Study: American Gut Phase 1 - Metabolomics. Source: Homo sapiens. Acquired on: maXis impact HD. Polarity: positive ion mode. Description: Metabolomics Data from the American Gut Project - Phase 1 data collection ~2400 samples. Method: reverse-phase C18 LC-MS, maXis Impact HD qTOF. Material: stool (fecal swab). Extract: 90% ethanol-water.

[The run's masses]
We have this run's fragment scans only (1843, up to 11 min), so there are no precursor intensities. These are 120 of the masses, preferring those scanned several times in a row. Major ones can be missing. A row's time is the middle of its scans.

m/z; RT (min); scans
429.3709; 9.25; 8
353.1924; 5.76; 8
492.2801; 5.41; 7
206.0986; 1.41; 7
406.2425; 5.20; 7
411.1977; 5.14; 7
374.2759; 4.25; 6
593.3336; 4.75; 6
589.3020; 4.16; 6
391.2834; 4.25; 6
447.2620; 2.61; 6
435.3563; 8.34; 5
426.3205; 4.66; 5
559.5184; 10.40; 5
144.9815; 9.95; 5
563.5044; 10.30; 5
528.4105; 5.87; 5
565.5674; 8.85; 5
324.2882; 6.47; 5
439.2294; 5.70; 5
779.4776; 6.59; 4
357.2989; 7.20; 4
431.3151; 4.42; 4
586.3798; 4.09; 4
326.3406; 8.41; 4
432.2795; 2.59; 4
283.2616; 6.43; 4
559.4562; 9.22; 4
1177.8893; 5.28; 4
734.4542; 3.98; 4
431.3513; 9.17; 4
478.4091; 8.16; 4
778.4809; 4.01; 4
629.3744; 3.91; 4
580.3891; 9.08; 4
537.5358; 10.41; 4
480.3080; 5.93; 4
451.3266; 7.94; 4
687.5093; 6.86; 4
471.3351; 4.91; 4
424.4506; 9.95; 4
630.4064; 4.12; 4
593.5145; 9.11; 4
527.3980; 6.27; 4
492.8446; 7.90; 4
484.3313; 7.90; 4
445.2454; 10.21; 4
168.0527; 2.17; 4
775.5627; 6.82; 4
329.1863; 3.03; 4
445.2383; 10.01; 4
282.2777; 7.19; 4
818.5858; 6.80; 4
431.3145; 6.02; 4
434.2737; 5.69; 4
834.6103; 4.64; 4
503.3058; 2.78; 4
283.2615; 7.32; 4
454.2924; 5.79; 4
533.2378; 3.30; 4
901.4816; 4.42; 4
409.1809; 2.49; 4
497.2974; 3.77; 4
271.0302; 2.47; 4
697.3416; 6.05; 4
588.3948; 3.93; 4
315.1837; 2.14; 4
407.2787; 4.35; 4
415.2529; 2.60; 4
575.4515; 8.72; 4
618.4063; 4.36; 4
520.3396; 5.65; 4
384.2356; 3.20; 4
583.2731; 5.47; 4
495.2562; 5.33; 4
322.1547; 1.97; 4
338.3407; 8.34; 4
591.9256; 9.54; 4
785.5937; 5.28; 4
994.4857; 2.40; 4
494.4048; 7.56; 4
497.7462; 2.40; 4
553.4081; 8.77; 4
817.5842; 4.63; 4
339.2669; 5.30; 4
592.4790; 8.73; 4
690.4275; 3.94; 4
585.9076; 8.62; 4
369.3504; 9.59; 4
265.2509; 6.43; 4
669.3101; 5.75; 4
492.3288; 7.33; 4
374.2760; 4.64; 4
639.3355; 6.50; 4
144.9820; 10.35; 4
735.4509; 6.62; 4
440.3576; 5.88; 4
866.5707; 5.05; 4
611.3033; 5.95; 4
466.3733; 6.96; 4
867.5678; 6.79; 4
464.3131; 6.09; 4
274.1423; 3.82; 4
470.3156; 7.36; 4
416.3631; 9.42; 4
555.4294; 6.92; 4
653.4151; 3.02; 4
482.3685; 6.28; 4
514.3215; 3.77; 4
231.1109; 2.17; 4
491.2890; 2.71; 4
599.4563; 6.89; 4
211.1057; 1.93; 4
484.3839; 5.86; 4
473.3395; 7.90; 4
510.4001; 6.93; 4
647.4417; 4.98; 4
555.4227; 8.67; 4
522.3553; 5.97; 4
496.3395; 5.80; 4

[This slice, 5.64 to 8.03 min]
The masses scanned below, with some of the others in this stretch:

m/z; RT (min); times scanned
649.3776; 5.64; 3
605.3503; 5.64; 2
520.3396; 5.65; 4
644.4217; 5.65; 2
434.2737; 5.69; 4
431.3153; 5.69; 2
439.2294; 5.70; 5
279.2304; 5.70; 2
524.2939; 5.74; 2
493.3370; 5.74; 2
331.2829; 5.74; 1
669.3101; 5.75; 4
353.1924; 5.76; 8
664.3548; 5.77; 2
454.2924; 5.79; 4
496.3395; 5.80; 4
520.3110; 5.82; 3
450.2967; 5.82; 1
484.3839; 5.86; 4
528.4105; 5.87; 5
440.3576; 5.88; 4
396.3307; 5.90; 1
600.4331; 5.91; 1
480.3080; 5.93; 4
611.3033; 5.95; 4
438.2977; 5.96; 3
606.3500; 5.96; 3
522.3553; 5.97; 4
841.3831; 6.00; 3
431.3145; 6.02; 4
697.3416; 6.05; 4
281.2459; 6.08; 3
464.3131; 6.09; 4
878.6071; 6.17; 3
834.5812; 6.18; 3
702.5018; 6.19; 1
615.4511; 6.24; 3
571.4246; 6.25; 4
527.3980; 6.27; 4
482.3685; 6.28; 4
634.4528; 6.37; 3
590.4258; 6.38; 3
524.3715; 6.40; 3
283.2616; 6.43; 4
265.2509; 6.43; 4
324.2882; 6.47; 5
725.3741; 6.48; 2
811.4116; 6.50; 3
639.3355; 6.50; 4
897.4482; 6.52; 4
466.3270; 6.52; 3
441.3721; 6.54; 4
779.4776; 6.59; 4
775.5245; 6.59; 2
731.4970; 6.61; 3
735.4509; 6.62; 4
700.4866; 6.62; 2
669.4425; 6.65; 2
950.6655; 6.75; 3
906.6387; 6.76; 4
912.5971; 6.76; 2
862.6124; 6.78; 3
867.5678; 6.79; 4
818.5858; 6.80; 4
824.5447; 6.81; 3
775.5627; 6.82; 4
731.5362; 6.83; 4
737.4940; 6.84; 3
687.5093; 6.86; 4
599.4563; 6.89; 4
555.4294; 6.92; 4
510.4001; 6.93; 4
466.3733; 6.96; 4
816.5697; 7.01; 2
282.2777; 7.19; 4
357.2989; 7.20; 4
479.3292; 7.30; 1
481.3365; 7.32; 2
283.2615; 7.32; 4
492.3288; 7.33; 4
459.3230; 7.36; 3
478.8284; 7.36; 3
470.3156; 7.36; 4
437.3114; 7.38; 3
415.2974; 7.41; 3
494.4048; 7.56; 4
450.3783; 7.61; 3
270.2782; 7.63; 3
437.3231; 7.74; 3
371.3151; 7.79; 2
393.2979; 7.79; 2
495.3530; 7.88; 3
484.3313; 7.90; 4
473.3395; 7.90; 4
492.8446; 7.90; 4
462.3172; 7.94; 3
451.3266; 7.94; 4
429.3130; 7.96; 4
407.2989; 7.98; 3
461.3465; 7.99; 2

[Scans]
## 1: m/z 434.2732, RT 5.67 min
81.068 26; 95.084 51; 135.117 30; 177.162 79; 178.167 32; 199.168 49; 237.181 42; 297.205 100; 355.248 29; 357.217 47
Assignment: Tentative composition C21H40NO8+. Estimated probability 0.53.
Peaks: 81.068 C6H9+; 95.084 C7H11+; 135.117 C10H15+; 177.162 C13H21+; 199.168 C12H23O2+; 297.205 C17H29O4+; 355.248 C20H35O5+ loss of CH5NO3

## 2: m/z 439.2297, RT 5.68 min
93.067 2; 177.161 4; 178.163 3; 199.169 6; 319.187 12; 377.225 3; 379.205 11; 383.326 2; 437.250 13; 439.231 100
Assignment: Ion C21H36NaO8+, likely [M+Na]+ of C21H36O8; structure open. Estimated probability 0.94. Likely class: Carboxylic acids and derivatives.
Peaks: 199.169 C12H23O2+; 377.225 C20H34NaO5+ loss of CH2O3; 379.205 C19H32NaO6+ loss of C2H4O2; 439.231 C21H36NaO8+ precursor

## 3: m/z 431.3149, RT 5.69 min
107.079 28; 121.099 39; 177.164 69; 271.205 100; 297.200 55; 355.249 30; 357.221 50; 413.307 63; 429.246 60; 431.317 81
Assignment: Composition C27H43O4+; not identified further. A better scan would help confirm this. Estimated probability 0.95.
Peaks: 121.099 C9H13+; 177.164 C13H21+; 271.205 C19H27O+; 413.307 C27H41O3+ loss of H2O; 431.317 C27H43O4+ precursor

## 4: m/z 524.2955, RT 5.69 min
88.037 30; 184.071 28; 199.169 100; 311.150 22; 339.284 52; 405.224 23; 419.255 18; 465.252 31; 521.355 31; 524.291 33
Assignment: Tentatively the lipid LPS 18:1 (C24H46NO9P, [M+H]+). A better scan would help confirm this. Estimated probability 0.68.
Peaks: 184.071 C5H15NO4P+; 199.169 C12H23O2+; 339.284 C21H39O3+; 419.255 C21H40O6P+; 524.291 C24H47NO9P+ precursor

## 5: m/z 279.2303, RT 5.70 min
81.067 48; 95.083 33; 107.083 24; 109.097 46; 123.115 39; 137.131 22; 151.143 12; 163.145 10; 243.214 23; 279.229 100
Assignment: Composition C18H31O2+; not identified further. A better scan would help confirm this.

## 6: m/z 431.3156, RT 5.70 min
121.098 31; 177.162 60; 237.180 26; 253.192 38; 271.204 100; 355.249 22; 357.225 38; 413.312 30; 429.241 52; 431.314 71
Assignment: Tentative composition C27H43O4+. Estimated probability 0.87.
Peaks: 177.162 C13H21+; 253.192 C19H25+; 271.204 C19H27O+; 431.314 C27H43O4+ precursor

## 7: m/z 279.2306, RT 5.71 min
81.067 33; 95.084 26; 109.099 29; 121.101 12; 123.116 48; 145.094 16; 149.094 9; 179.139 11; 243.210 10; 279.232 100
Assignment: Composition C18H31O2+; not identified further. Estimated probability 0.99. Likely class: Fatty Acyls.
Peaks: 95.084 C7H11+; 109.099 C8H13+; 121.101 C9H13+; 123.116 C9H15+; 149.094 C10H13O+; 243.210 C18H27+ loss of 2 H2O; 279.232 C18H31O2+ precursor

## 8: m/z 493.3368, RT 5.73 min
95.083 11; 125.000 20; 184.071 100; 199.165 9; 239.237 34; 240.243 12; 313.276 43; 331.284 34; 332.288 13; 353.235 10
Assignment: Neutral losses: C6H10O5 to 331.284, C6H12O6 to 313.276. No formula scored well. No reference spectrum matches.

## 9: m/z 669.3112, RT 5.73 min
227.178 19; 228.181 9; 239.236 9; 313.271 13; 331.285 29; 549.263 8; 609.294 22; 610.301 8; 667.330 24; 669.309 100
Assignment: Tentative composition C31H50NaO14+. A better scan would help confirm this. Estimated probability 0.74.
Peaks: 239.236 C16H31O+; 313.271 C19H37O3+; 331.285 C19H39O4+; 609.294 C31H45O12+; 669.309 C31H50NaO14+ precursor

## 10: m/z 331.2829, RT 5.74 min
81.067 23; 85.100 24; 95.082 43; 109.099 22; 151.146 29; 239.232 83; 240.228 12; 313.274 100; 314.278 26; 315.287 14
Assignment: Ion C19H39O4+, likely [M+H]+ of C19H38O4; structure open. Some main peaks are unassigned, so the spectrum may be mixed.

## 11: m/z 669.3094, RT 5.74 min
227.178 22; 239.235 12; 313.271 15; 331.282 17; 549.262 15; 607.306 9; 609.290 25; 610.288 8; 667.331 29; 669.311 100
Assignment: Tentative composition C31H50NaO14+. A better scan would help confirm this. Estimated probability 0.86.
Peaks: 239.235 C16H31O+; 313.271 C19H37O3+; 331.282 C19H39O4+; 607.306 C30H48NaO11+ loss of CH2O3; 669.311 C31H50NaO14+ precursor

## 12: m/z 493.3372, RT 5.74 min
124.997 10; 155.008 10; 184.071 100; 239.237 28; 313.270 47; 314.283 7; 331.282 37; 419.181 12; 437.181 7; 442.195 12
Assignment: Neutral losses: C6H10O5 to 331.282, C6H12O6 to 313.270. No formula scored well. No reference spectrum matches.

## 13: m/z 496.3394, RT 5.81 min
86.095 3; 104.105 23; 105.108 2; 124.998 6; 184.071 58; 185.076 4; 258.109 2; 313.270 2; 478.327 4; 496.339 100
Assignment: C24H50NO7P, seen as [M+H]+: LPC 16:0. Belongs to lysophosphatidylcholine.
Peaks: 86.095 C5H12N+; 104.105 C5H14NO+; 124.998 C2H6O4P+; 184.071 C5H15NO4P+; 313.270 C19H37O3+; 478.327 C24H49NO6P+ loss of H2O; 496.339 C24H51NO7P+ precursor

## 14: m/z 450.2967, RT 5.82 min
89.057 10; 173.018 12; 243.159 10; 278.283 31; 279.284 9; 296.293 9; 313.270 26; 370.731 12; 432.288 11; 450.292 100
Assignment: Neutral losses: H2O to 432.288. No formula scored well. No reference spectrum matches.

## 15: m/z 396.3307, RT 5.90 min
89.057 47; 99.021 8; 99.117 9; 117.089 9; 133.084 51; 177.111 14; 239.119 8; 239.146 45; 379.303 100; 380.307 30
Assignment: Ion C20H46NO6+, likely [M+NH4]+ of C20H42O6; structure open. Estimated probability 0.94. Likely class: Organooxygen compounds.
Ranked candidates for C20H42O6 [M+NH4]+: 2-[2-[2-[2-(2-decoxyethoxy)ethoxy]ethoxy]ethoxy]ethanol, CCCCCCCCCCOCCOCCOCCOCCOCCO, p=0.35; CC(C)CCCCCCCOCCOCCOCCOCCOCCO, p=0.11; CCCCCCC(C)CCOCCOCCOCCOCCOCCO, p=0.05; CCCCC(C)CCCCOCCOCCOCCOCCOCCO, p=0.05; CCCCCCCC(C)COCCOCCOCCOCCOCCO, p=0.05; not listed, p=0.39
Peaks: 89.057 C4H9O2+; 99.117 C7H15+; 117.089 C6H13O2+; 177.111 C8H17O4+; 239.146 C10H23O6+; 379.303 C20H43O6+ loss of NH3

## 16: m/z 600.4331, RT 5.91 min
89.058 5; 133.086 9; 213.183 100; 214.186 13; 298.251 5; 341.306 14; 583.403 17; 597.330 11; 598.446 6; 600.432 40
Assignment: Ion C29H62NO11+, likely [M+NH4]+ of C29H58O11; structure open. A better scan would help confirm this. Estimated probability 0.89.
Ranked candidates for C29H58O11 [M+NH4]+: CCCCCCCCCCC(=O)OCCOCCOCCOCCOCCOCCOCCOCCOCCO (in silico), p=0.15; not listed, p=0.85
Peaks: 89.058 C4H9O2+; 213.183 C13H25O2+; 298.251 C21H32N+; 583.403 C29H59O11+ loss of NH3; 600.432 C29H62NO11+ precursor

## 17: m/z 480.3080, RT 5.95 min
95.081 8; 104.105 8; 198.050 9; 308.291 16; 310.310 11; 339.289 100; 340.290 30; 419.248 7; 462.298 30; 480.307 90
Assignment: Composition C23H47NO7P+; not identified further. Estimated probability 0.99. Likely class: Glycerophospholipids.
Peaks: 104.105 C5H14NO+; 198.050 C5H13NO5P+; 308.291 C20H38NO+; 310.310 C20H40NO+; 339.289 C21H39O3+; 462.298 C23H45NO6P+ loss of H2O; 480.307 C23H47NO7P+ precursor

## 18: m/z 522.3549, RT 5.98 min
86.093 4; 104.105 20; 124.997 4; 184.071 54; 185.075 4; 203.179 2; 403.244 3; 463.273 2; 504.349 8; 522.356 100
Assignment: [M+H]+ of C26H52NO7P. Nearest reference: LPC 18:1; the fit is partial. (lysophosphatidylcholine).
Peaks: 104.105 C5H14NO+; 184.071 C5H15NO4P+; 522.356 C26H53NO7P+ precursor

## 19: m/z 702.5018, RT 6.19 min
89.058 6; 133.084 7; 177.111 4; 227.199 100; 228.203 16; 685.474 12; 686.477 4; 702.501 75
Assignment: Likely CCCCCCCCCCCC(=O)OCCOCCOCCOCCOCCOCCOCCOCCOCCOCCOCCO or a close isomer (C34H68O13, [M+NH4]+). Estimated probability 0.76. Likely class: Fatty Acyls.
Peaks: 89.058 C4H9O2+; 227.199 C14H27O2+; 685.474 C34H69O13+ loss of NH3; 702.501 C34H72NO13+ precursor

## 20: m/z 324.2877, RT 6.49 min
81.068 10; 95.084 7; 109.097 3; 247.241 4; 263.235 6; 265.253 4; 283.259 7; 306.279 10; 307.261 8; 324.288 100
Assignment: Composition C20H38NO2+; not identified further. Estimated probability 1.00.
Peaks: 81.068 C6H9+; 95.084 C7H11+; 247.241 C18H31+ loss of C2H7NO2; 263.235 C18H31O+ loss of C2H7NO; 265.253 C18H33O+ loss of C2H5NO; 283.259 C18H35O2+ loss of C2H3N; 306.279 C20H36NO+ loss of H2O; 307.261 C20H35O2+ loss of NH3; 324.288 C20H38NO2+ precursor

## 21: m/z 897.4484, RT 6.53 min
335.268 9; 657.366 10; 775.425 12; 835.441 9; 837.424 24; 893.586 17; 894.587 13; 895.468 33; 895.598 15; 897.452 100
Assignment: Tentative composition C43H70NaO18+. A better scan would help confirm this. Estimated probability 0.78.
Peaks: 835.441 C42H68NaO15+ loss of CH2O3

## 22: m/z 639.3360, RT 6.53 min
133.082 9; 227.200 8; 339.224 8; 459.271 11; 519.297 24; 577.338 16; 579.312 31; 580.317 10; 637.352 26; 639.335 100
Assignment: Tentative composition C31H52NaO12+. A better scan would help confirm this. Estimated probability 0.77.
Peaks: 227.200 C14H27O2+; 339.224 C21H32NaO2+; 459.271 C25H40NaO6+; 519.297 C29H43O8+; 577.338 C30H50NaO9+ loss of CH2O3; 579.312 C29H48NaO10+ loss of C2H4O2; 639.335 C31H52NaO12+ precursor

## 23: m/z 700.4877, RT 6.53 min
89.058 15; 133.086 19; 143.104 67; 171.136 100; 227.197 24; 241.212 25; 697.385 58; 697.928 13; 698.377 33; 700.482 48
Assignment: Tentative composition C34H70NO13+.

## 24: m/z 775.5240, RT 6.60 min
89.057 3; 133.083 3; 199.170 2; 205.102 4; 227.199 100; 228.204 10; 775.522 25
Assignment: [M+H]+ of C41H74O13; a weak lead is CCCCCCCCCCCC(=O)OCCOCCOCCOCCOCCOCCOCCOCCOCCOCCOCCOCc1ccccc1 or something close to it. Estimated probability 0.67.
Peaks: 227.199 C14H27O2+; 775.522 C41H75O13+ precursor

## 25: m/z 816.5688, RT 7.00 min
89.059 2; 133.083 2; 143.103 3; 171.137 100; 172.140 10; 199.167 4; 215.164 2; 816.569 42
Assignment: Ion C40H82NO15+, likely [M+NH4]+ of C40H78O15; structure open. Estimated probability 0.98.
Ranked candidates for C40H78O15 [M+NH4]+: CCCCCCCC(=O)OCCOCCOCCOCCOCCOCCOCCOCCOCCOCCOCCOCCOC(=O)CCCCCCC, p=0.43; CCCCCCCCCC(=O)OCCOCCOCCOCCOCCOCCOCCOCCOCCOCCOCCOCCOC(=O)CCCCC, p=0.12; CCCCC(CC)C(=O)OCCOCCOCCOCCOCCOCCOCCOCCOCCOCCOCCOCCOC(=O)C(CC)CCCC, p=0.11; CCCCCCCC(=O)OCCOCCOCCOCCOCCOCCOCCOCCOCCOCCOCCOCCOC(=O)C(CC)CCCC, p=0.09; not listed, p=0.25
Peaks: 171.137 C10H19O2+; 816.569 C40H82NO15+ precursor

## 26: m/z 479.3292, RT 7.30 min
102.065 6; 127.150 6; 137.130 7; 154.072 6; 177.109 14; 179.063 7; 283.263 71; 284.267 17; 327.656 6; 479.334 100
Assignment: Tentative composition C26H48NaO6+. Another ion of the same compound would help confirm this. Estimated probability 0.66.
Peaks: 283.263 C18H35O2+; 479.334 C26H48NaO6+ precursor

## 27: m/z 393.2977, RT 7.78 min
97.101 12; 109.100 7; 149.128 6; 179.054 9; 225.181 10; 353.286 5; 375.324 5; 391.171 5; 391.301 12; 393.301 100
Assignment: Tentative composition C22H42NaO4+. Another ion of the same compound would help confirm this.

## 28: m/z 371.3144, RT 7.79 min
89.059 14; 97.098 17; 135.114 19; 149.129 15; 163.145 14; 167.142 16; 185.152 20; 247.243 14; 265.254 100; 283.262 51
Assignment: Ion C22H43O4+, likely [M+H]+ of C22H42O4; structure open. Estimated probability 0.96. Likely class: Fatty Acyls.
Ranked candidates for C22H42O4 [M+H]+: 12-butanoyloxyoctadecanoic acid, CCCCCCC(CCCCCCCCCCC(=O)O)OC(=O)CCC, p=0.09; 9-butanoyloxyoctadecanoic acid, CCCCCCCCCC(CCCCCCCC(=O)O)OC(=O)CCC, p=0.06; not listed, p=0.85
Peaks: 167.142 C11H19O+; 185.152 C11H21O2+; 265.254 C18H33O+; 283.262 C18H35O2+ loss of C4H8O2

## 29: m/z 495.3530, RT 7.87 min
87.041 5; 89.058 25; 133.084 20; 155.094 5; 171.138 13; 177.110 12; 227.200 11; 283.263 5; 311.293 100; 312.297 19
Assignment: Tentative composition C24H52N2O6P+. A better scan would help confirm this. Estimated probability 0.80.
Peaks: 171.138 C10H19O2+; 227.200 C14H27O2+; 283.263 C18H35O2+; 311.293 C20H39O2+

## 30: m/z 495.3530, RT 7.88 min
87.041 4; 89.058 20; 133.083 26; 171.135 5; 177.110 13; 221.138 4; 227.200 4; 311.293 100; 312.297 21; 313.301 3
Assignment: Tentative composition C24H52N2O6P+. A better scan would help confirm this. Estimated probability 0.80.
Peaks: 227.200 C14H27O2+; 311.293 C20H39O2+

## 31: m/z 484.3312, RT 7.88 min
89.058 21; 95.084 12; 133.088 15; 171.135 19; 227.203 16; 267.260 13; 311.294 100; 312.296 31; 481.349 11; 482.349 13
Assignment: By mass alone: 89.058 C4H9O2+. Possible markers: 89.058 (polyethylene glycol unit). No formula scored well. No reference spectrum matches.

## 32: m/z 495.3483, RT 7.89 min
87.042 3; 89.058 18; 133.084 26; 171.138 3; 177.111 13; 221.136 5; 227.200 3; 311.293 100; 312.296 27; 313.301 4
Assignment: Composition C30H48NaO4+; not identified further. Another ion of the same compound would help confirm this. Estimated probability 0.90.
Peaks: 311.293 C20H39O2+

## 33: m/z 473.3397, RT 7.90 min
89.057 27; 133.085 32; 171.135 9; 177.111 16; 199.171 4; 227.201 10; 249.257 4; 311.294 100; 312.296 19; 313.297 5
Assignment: [M+Na]+ of C31H46O2; a weak lead is Phylloquinone, CC(=CCC1=C(C)C(=O)c2ccccc2C1=O)CCCC(C)CCCC(C)CCCC(C)C or something close to it. A better scan would help confirm this. Estimated probability 0.54.
Peaks: 171.135 C10H19O2+; 227.201 C14H27O2+; 311.294 C20H39O2+

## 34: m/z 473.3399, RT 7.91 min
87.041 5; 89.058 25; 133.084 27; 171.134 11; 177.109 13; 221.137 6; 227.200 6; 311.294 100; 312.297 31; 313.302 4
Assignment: [M+Na]+ of C31H46O2; a weak lead is Phylloquinone, CC(=CCC1=C(C)C(=O)c2ccccc2C1=O)CCCC(C)CCCC(C)CCCC(C)C or something close to it. A better scan would help confirm this. Estimated probability 0.54.
Peaks: 227.200 C14H27O2+; 311.294 C20H39O2+

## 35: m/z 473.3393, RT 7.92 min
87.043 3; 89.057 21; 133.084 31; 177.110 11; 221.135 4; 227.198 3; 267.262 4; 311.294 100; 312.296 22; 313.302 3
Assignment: [M+Na]+ of C31H46O2; a weak lead is Phylloquinone, CC(=CCC1=C(C)C(=O)c2ccccc2C1=O)CCCC(C)CCCC(C)CCCC(C)C or something close to it. A better scan would help confirm this. Estimated probability 0.54.
Peaks: 311.294 C20H39O2+

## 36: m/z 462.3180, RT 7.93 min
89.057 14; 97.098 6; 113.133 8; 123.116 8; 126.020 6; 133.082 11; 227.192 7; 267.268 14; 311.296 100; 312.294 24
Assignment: Tentative composition C27H44NO5+. A better scan would help confirm this. Estimated probability 0.81.
Ranked candidates for C27H40O5 [M+NH4]+: Nummularogenin, CC1CCC2(OC1)OC1CC3C4CCC5CC(O)C(=O)CC5(C)C4CC(=O)C3(C)C1C2C, p=0.07; CC1CCC2(OC1)OC1CC3C4CCC5CC(O)CCC5(C)C4C(=O)C(=O)C3(C)C1C2C, p=0.06; Kammogenin, CC1CCC2(OC1)OC1CC3C4CC=C5CC(O)C(O)CC5(C)C4CC(=O)C3(C)C1C2C, p=0.05; CC1COC2(OC3CC4C5CCC6CC(O)CCC6(C)C5CC(=O)C4(C)C3C2C)C(=O)C1, p=0.03; not listed, p=0.79
Peaks: 113.133 C8H17+; 123.116 C9H15+; 267.268 C18H35O+; 311.296 C20H39O2+

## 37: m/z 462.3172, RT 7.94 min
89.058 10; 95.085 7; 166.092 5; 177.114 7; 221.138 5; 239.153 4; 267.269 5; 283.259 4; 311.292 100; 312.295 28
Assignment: Tentative composition C27H44NO5+. A better scan would help confirm this. Estimated probability 0.88.
Peaks: 95.085 C7H11+; 267.269 C18H35O+; 311.292 C20H39O2+

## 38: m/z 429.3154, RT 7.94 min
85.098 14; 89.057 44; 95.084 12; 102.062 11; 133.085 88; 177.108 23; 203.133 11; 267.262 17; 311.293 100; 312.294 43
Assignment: Tentative composition C26H41N2O3+. A better scan would help confirm this.

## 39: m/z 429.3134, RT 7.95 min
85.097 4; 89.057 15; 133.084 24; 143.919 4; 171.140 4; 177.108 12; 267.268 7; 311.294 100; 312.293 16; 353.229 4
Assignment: Tentative composition C26H41N2O3+. A better scan would help confirm this.

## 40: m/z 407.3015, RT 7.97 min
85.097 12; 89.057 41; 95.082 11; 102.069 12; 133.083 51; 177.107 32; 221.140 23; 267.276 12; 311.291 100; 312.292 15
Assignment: Tentative composition C21H43O7+. A better scan would help confirm this. Some main peaks are unassigned, so the spectrum may be mixed.

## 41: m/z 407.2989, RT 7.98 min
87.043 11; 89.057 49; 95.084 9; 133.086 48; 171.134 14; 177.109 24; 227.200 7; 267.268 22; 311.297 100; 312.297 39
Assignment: Ion C21H43O7+, likely [M+H]+ of C21H42O7; structure open. A better scan would help confirm this. Estimated probability 0.71.
Peaks: 87.043 C4H7O2+; 89.057 C4H9O2+; 95.084 C7H11+; 177.109 C8H17O4+; 227.200 C14H27O2+; 267.268 C18H35O+

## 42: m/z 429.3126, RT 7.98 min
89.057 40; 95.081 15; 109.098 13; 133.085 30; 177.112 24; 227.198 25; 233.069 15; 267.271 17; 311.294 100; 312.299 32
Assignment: Tentative composition C26H41N2O3+. A better scan would help confirm this.

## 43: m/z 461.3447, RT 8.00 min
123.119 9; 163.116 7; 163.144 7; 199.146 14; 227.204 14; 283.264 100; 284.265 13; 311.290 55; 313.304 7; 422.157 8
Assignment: Tentative composition C25H49O7+. A better scan would help confirm this. Estimated probability 0.82.
Peaks: 199.146 C15H19+; 283.264 C18H35O2+; 311.290 C20H39O2+

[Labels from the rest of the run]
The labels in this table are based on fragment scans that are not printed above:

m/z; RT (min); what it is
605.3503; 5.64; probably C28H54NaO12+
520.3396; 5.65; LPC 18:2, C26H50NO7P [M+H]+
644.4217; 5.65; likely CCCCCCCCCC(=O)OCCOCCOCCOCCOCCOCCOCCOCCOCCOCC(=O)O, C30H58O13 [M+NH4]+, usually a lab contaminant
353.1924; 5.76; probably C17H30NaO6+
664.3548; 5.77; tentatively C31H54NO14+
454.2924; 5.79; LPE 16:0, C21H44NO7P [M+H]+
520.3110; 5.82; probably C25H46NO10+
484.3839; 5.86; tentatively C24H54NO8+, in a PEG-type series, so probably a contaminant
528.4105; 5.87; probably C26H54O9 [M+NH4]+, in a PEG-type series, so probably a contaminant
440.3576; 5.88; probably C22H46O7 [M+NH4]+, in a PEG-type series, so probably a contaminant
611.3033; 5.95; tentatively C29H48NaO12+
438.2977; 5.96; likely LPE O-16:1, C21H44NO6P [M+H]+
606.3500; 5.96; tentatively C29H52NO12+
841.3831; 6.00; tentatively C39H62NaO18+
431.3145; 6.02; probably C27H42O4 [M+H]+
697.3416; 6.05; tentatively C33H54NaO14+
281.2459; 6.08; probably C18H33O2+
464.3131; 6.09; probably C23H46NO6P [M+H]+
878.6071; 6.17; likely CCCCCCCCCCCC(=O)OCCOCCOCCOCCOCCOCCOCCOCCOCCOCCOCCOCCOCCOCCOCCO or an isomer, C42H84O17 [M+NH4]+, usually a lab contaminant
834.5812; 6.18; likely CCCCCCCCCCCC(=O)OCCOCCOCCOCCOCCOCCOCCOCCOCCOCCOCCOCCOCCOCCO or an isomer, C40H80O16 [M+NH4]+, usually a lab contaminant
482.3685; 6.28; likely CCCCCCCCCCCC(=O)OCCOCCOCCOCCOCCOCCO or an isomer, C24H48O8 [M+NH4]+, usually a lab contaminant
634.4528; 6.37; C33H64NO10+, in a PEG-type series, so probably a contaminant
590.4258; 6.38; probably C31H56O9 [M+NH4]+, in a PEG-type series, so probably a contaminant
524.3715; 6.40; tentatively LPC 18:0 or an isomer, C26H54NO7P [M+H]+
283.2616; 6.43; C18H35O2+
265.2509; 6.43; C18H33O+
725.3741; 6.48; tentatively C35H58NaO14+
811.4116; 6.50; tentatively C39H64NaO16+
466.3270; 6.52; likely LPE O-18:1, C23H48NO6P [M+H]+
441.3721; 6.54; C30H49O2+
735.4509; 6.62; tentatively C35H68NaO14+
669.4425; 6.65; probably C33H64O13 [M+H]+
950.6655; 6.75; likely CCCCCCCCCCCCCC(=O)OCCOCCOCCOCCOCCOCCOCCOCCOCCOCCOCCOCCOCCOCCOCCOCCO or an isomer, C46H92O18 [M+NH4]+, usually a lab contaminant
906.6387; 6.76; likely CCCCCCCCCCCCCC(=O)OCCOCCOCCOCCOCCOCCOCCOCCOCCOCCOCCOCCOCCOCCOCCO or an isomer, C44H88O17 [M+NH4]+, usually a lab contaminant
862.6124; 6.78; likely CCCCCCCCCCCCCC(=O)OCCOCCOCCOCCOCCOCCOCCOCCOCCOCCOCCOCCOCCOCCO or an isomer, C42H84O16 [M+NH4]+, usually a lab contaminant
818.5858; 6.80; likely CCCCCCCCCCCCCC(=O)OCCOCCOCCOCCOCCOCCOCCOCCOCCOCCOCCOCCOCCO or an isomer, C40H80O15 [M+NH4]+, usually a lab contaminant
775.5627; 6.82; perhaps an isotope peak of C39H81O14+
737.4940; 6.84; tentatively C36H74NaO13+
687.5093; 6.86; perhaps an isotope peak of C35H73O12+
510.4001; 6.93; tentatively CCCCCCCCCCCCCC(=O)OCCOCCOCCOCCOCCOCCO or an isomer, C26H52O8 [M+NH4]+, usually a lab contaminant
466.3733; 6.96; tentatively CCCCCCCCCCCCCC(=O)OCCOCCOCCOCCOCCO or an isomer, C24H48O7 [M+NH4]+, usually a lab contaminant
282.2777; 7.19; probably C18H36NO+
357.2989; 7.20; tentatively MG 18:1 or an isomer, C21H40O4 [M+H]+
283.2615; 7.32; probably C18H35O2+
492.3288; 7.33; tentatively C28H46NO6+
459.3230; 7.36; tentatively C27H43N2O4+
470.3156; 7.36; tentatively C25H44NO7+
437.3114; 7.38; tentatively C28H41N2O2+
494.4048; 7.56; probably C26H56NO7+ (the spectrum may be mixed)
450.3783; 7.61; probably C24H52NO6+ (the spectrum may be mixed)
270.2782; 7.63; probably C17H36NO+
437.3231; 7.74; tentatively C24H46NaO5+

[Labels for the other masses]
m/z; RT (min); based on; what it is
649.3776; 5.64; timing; probably [M+Na]+ of the molecule that gives 644.4217 (C30H58O13), usually a lab contaminant
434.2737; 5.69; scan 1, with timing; probably [M+NH4]+ of the molecule that gives 439.2294 (C21H36O8)
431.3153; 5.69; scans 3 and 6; probably C27H43O4+
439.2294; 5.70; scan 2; probably C21H36O8 [M+Na]+
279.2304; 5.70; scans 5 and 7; probably C18H31O2+
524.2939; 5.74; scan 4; tentatively LPS 18:1, C24H46NO9P [M+H]+
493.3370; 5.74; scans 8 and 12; unlabelled
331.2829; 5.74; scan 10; probably C19H38O4 [M+H]+ (the spectrum may be mixed)
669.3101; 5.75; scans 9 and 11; tentatively C31H50NaO14+
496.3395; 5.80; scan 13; putatively LPC 16:0, C24H50NO7P [M+H]+
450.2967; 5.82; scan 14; unlabelled
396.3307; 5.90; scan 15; probably C20H42O6 [M+NH4]+, in a PEG-type series, so probably a contaminant
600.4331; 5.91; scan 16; probably C29H58O11 [M+NH4]+
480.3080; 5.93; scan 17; C23H47NO7P+
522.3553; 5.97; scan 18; tentatively LPC 18:1 or an isomer, C26H52NO7P [M+H]+
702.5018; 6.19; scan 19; likely CCCCCCCCCCCC(=O)OCCOCCOCCOCCOCCOCCOCCOCCOCCOCCOCCO or an isomer, C34H68O13 [M+NH4]+, usually a lab contaminant
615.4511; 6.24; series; probably an ethoxylated polymer, one of a series 44.026 Da apart in neutral mass
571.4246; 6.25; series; probably an ethoxylated polymer, one of a series 44.026 Da apart in neutral mass
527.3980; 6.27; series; probably an ethoxylated polymer, one of a series 44.026 Da apart in neutral mass
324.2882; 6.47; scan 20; C20H38NO2+
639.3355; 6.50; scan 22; tentatively C31H52NaO12+
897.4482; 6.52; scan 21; tentatively C43H70NaO18+
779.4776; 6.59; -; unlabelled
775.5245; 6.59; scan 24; tentatively CCCCCCCCCCCC(=O)OCCOCCOCCOCCOCCOCCOCCOCCOCCOCCOCCOCc1ccccc1 or an isomer, C41H74O13 [M+H]+, usually a lab contaminant
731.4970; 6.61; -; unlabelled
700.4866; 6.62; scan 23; tentatively C34H70NO13+
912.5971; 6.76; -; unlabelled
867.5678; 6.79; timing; probably [M+Na]+ of the molecule that gives 862.6124 (C42H84O16), usually a lab contaminant
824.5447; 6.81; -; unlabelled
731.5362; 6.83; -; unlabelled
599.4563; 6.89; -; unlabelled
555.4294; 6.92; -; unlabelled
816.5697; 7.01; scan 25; probably C40H78O15 [M+NH4]+
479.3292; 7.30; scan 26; tentatively C26H48NaO6+
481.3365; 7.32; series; probably an ethoxylated polymer, one of a series 44.026 Da apart in neutral mass
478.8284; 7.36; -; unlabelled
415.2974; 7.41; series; probably an ethoxylated polymer, one of a series 44.026 Da apart in neutral mass
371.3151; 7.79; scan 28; probably C22H42O4 [M+H]+
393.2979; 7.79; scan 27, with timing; probably [M+Na]+ of the molecule that gives 371.3151 (C22H42O4)
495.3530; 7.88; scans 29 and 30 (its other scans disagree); tentatively C24H52N2O6P+
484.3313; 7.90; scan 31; unlabelled
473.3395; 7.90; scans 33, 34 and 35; tentatively Phylloquinone or an isomer, C31H46O2 [M+Na]+, though it lies in a PEG-type series
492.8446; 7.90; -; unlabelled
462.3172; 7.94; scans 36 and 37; tentatively C27H44NO5+
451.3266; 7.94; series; probably an ethoxylated polymer, one of a series 44.026 Da apart in neutral mass
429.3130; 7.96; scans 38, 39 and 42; tentatively C26H41N2O3+
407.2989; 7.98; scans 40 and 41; probably C21H42O7 [M+H]+, in a PEG-type series, so probably a contaminant
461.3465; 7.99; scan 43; tentatively C25H49O7+

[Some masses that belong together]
- At 5.65 min, 2 masses probably come from one molecule, likely CCCCCCCCCC(=O)OCCOCCOCCOCCOCCOCCOCCOCCOCCOCC(=O)O (C30H58O13), usually a lab contaminant: 644.4217 [M+NH4]+ and 649.3776 [M+Na]+.
- At 5.70 min, 2 masses probably come from one molecule, C21H36O8: 439.2294 [M+Na]+ and 434.2737 [M+NH4]+.
- At 6.78 min, 2 masses probably come from one molecule, likely CCCCCCCCCCCCCC(=O)OCCOCCOCCOCCOCCOCCOCCOCCOCCOCCOCCOCCOCCOCCO or an isomer (C42H84O16), usually a lab contaminant: 862.6124 [M+NH4]+ and 867.5678 [M+Na]+.
- At 7.79 min, 2 masses probably come from one molecule, C22H42O4: 371.3151 [M+H]+ and 393.2979 [M+Na]+.